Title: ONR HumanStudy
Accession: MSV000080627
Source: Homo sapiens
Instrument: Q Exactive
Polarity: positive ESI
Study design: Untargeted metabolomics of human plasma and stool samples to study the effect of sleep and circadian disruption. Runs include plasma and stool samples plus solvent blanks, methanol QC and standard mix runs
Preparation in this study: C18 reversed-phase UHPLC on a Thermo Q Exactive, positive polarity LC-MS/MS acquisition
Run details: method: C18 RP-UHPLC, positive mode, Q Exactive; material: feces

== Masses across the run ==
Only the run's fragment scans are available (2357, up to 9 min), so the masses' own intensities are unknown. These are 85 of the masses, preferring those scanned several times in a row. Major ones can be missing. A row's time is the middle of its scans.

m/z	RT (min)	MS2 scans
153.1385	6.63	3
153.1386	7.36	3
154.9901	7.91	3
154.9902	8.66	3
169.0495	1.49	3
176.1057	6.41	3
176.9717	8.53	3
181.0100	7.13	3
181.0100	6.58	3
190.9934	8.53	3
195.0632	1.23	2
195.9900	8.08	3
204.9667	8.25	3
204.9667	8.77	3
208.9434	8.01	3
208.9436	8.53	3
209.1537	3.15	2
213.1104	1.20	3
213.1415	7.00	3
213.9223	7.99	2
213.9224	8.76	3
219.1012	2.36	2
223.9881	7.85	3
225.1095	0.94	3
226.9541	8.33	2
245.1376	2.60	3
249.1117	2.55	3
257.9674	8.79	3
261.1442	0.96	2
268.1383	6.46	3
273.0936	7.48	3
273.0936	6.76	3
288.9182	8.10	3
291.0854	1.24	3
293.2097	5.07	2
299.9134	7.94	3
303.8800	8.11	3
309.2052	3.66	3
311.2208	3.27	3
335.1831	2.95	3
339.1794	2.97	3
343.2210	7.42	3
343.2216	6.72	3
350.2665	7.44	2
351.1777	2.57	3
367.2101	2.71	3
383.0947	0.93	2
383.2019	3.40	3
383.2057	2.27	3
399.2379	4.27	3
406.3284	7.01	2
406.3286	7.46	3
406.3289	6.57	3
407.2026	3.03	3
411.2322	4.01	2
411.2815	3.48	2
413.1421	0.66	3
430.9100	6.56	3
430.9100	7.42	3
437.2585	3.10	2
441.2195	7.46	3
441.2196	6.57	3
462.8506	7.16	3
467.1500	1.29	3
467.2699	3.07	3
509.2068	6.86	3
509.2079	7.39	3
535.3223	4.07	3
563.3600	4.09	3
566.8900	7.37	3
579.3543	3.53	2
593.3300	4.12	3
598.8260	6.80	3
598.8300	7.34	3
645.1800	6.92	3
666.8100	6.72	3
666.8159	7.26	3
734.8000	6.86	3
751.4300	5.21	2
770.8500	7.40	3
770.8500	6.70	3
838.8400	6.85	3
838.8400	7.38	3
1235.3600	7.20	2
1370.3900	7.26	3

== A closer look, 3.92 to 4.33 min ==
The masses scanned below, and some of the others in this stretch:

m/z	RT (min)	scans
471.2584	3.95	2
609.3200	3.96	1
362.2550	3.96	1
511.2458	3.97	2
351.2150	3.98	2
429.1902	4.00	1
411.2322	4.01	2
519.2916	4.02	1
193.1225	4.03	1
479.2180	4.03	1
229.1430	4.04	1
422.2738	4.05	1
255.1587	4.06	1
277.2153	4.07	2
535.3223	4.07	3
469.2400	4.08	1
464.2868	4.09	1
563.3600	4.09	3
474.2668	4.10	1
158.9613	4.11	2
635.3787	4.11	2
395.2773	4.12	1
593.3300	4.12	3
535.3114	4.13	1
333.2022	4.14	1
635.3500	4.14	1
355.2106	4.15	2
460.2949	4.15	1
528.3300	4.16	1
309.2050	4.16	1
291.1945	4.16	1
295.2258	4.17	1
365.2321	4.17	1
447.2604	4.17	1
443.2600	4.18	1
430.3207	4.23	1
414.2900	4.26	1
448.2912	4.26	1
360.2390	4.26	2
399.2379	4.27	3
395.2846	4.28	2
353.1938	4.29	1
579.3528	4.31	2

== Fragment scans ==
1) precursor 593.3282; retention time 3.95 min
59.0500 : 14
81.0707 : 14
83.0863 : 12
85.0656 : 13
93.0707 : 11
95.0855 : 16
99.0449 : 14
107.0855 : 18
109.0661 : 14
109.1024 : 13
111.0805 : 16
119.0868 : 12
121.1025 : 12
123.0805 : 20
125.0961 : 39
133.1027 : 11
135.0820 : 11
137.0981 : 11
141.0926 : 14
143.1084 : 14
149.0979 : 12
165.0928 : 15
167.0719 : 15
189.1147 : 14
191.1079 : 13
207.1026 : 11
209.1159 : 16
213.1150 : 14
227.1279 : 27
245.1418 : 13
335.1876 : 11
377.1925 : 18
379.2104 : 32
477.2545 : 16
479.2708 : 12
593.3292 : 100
Ion formula probably C33H45N4O6+. This scan alone may not settle the call. Estimated probability 0.63.
Possible structures for C33H44N4O6 [M+H]+ (probability): Urobilinogen, CCC1=C(C)C(Cc2[nH]c(Cc3[nH]c(CC4NC(=O)C(C)=C4CC)c(C)c3CCC(=O)O)c(CCC(=O)O)c2C)NC1=O, p=25%; not listed, p=75%

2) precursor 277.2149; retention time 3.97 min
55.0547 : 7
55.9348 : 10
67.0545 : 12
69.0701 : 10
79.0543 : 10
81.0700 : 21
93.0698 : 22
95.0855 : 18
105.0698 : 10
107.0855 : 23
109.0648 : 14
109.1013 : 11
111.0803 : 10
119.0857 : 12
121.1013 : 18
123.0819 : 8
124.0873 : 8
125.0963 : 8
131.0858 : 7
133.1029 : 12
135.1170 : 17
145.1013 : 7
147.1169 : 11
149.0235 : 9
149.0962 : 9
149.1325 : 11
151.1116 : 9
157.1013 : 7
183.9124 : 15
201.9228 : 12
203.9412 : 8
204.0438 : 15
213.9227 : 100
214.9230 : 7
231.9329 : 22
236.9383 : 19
Composition C18H29O2+; not identified further.

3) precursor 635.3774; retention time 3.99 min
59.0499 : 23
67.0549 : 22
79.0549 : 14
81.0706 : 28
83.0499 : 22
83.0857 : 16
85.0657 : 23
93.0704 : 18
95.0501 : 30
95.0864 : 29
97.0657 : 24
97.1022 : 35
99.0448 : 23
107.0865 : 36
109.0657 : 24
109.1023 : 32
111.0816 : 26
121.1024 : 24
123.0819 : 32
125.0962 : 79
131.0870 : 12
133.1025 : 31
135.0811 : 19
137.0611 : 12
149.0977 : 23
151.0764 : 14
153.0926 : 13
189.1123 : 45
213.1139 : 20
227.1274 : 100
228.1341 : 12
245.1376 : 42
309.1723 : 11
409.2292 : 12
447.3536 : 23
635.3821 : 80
Low-mass fragments fit 109.1023 C8H13+, 107.0865 C8H11+, 97.1022 C7H13+, 95.0864 C7H11+, 95.0501 C6H7O+. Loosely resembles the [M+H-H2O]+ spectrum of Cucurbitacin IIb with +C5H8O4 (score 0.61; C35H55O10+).

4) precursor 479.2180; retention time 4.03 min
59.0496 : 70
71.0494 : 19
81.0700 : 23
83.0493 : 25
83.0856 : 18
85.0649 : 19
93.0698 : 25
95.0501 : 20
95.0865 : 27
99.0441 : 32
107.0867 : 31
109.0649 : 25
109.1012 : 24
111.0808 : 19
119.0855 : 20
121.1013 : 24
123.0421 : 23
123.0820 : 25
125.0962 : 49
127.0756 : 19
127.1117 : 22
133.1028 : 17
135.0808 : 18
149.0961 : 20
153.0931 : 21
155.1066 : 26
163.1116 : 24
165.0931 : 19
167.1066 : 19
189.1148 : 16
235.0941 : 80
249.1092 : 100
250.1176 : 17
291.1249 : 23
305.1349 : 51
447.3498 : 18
Low-mass fragments fit 109.1012 C8H13+, 107.0867 C8H11+, 95.0865 C7H11+, 93.0698 C7H9+, 59.0496 C3H7O+. Candidate ion formulas, none certain: C27H31N2O6+ 0.11.

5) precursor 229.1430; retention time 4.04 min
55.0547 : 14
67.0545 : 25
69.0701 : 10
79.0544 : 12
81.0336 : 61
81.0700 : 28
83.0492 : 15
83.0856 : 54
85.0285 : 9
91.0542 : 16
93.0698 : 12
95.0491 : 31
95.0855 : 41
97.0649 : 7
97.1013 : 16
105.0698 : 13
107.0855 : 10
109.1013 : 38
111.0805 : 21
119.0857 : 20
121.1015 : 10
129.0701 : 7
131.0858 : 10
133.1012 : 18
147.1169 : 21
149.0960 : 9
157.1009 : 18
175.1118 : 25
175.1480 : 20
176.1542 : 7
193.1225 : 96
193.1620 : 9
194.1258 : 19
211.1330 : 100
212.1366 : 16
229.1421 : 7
Composition C12H21O4+; not identified further. Estimated probability 1.00.

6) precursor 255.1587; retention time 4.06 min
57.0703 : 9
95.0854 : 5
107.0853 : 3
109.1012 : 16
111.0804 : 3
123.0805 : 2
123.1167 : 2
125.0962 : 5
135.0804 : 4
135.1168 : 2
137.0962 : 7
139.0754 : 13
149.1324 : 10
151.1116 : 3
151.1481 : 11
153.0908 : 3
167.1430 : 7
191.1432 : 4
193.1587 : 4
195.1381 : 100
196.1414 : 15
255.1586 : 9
Composition C14H23O4+; not identified further. Estimated probability 0.99.

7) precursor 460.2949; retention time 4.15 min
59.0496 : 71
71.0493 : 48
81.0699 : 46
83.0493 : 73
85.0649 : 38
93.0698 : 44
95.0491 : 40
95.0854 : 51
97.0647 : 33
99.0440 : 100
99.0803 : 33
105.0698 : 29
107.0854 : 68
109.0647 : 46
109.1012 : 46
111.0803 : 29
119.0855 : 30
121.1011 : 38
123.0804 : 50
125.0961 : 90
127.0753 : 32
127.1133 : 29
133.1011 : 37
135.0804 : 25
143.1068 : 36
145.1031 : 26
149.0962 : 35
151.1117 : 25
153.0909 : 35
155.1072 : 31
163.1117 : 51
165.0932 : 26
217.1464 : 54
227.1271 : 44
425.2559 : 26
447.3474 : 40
Composition C23H42NO8+; not identified further. Estimated probability 0.98.

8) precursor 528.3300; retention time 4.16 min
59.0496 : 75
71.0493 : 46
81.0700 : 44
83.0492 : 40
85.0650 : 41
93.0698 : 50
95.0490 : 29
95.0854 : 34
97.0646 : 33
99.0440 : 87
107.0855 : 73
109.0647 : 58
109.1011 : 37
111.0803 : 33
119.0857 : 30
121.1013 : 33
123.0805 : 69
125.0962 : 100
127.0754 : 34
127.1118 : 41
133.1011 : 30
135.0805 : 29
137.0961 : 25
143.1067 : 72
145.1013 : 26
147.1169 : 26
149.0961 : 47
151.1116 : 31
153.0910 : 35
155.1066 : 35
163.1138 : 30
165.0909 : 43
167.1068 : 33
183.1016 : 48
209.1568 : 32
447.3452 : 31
Low-mass fragments fit 109.1011 C8H13+, 107.0855 C8H11+, 93.0698 C7H9+, 81.0700 C6H9+, 59.0496 C3H7O+. Candidate ion formulas, none certain: C31H46NO6+ 0.24; C24H51NO9P+ 0.17.

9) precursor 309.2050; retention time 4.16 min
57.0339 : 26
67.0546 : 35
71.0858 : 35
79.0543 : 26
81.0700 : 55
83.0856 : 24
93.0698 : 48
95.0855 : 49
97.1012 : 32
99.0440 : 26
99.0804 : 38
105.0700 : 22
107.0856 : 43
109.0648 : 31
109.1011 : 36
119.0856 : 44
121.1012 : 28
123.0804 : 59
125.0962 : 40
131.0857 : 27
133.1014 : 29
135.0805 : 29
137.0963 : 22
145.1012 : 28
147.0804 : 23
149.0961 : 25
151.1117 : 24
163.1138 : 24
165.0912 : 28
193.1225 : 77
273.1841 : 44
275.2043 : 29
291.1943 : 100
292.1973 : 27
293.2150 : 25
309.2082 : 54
Losses from the precursor: H2O to 291.1943, 2 H2O to 273.1841. Tentatively the lipid FA 18:4;O2 (C18H28O4, [M+H]+). Estimated probability 0.56.

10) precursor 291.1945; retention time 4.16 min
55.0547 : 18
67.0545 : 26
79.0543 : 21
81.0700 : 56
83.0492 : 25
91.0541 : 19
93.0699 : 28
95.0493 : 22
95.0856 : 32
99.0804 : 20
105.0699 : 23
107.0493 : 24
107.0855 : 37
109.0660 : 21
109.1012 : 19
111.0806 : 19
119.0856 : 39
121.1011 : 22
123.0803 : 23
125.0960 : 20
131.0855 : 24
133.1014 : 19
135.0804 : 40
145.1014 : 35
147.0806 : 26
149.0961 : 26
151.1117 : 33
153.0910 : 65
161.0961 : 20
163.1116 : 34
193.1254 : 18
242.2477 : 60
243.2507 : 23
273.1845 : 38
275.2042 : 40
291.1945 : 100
Elutes with scan 9, and the two masses fit one molecule, C18H28O4, as [M+H]+ there and [M+H-H2O]+ here. So this ion is probably C18H27O3+.

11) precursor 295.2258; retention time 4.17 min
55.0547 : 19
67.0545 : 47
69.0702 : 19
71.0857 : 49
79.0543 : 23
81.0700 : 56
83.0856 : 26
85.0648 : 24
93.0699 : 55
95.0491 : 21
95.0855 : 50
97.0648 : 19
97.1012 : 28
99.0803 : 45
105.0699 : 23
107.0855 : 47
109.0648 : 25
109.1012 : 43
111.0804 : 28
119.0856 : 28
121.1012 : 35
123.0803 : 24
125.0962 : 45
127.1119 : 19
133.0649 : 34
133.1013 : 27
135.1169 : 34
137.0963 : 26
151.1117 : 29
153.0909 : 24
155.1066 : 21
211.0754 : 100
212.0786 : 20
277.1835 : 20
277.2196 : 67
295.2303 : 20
Likely formula C18H30O3 ([M+H]+, ion C18H31O3+). Estimated probability 0.93.

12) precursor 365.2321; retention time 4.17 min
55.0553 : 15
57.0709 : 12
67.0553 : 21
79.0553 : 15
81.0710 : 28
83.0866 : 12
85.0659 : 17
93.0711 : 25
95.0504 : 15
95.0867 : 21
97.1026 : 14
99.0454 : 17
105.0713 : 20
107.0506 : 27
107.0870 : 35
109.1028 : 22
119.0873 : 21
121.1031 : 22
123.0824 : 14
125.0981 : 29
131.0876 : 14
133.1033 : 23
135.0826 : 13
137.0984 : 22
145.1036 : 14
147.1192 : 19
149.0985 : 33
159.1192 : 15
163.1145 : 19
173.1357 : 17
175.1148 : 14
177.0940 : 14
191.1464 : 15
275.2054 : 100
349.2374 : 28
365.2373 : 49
Ion formula probably C21H33O5+. This scan alone may not settle the call. Some main peaks are unassigned, so the spectrum may be mixed.

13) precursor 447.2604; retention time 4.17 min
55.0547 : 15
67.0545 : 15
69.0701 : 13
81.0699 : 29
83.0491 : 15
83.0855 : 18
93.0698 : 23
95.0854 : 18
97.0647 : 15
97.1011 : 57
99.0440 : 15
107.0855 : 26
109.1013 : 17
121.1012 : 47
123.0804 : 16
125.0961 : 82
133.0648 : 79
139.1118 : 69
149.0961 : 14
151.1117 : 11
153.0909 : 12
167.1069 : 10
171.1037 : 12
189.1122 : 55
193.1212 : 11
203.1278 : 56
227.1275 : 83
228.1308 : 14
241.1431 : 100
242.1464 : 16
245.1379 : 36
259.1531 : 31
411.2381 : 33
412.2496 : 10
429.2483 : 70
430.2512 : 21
Losses from the precursor: H2O to 429.2483, 2 H2O to 411.2381. Ion formula probably C22H39O9+.

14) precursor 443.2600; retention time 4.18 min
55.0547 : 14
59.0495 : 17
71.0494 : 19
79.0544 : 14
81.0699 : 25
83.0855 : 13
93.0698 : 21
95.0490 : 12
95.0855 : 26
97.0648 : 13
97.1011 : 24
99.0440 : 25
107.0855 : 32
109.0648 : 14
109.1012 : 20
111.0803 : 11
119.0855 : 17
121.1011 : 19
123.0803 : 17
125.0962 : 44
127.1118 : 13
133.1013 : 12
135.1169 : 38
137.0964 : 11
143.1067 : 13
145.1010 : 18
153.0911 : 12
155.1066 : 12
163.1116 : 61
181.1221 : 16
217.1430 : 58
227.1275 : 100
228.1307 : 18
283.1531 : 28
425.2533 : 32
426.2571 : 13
Ion formula probably C23H39O8+. Estimated probability 0.56.

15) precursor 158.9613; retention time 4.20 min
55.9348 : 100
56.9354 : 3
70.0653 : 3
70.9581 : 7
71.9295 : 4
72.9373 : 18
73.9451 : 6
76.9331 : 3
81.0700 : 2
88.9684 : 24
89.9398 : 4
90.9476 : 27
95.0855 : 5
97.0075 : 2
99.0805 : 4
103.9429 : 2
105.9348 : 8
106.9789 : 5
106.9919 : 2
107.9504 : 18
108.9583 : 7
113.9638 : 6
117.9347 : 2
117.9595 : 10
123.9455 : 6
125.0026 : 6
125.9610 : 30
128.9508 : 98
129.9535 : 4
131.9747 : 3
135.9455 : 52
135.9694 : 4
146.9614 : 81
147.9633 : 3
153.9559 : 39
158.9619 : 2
Likely salt cluster ion. Estimated probability 0.80.

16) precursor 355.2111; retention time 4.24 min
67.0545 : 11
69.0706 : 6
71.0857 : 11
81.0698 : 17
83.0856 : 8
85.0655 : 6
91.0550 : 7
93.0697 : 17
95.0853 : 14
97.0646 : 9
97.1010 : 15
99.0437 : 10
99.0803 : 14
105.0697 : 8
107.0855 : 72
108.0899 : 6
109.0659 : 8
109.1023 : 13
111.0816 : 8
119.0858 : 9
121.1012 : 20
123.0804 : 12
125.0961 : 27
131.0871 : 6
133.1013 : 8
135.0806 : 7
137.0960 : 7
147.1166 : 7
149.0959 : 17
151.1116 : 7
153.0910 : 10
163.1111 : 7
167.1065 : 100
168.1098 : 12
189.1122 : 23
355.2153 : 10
Ion formula probably C19H31O6+. Estimated probability 0.64.

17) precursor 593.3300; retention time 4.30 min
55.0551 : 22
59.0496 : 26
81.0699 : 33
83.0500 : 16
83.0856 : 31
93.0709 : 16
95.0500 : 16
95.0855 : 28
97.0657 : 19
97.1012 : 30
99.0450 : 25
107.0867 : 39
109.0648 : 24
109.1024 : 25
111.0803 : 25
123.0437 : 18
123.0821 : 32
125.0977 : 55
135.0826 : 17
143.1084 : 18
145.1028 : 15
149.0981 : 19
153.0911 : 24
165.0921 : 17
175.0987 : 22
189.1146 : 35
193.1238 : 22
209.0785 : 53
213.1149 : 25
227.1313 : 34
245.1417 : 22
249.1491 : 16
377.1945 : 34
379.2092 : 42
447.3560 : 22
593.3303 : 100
Ion formula probably C33H45N4O6+. This scan alone may not settle the call. Estimated probability 0.90.

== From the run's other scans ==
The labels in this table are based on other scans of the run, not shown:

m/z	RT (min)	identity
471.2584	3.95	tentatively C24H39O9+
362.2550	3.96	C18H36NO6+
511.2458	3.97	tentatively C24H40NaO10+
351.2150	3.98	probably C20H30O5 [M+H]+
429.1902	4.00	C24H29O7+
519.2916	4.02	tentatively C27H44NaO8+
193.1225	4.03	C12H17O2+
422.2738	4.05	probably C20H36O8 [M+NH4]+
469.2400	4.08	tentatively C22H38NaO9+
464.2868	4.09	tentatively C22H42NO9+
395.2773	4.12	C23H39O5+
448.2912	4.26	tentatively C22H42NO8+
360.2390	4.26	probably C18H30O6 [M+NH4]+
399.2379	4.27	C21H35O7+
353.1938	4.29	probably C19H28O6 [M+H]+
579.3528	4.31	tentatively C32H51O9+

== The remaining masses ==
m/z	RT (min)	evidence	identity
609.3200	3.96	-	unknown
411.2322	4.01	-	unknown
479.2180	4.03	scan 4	unknown
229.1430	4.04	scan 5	C12H21O4+
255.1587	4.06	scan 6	C14H23O4+
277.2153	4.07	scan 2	probably C18H29O2+
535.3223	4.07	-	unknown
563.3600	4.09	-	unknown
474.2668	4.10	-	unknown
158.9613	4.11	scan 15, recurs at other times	probably a salt cluster ion (perhaps background, or a peak's tail)
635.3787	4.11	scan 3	unknown
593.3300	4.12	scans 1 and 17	tentatively C33H45N4O6+
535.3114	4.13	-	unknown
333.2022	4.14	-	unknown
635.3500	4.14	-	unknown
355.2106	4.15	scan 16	tentatively C19H31O6+
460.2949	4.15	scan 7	C23H42NO8+
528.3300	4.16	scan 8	unknown
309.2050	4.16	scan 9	tentatively FA 18:4;O2, C18H28O4 [M+H]+
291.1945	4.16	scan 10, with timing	probably [M+H-H2O]+ of the molecule that gives 309.2050 (tentatively FA 18:4;O2)
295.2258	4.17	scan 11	probably C18H30O3 [M+H]+
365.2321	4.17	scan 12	tentatively C21H33O5+ (the spectrum may be mixed)
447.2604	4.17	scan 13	tentatively C22H39O9+
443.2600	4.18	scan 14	tentatively C23H39O8+
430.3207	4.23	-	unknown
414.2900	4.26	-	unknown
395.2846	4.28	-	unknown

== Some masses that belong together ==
- At 4.16 min, 2 masses probably come from one molecule, tentatively FA 18:4;O2 (C18H28O4): 309.2050 [M+H]+ and 291.1945 [M+H-H2O]+.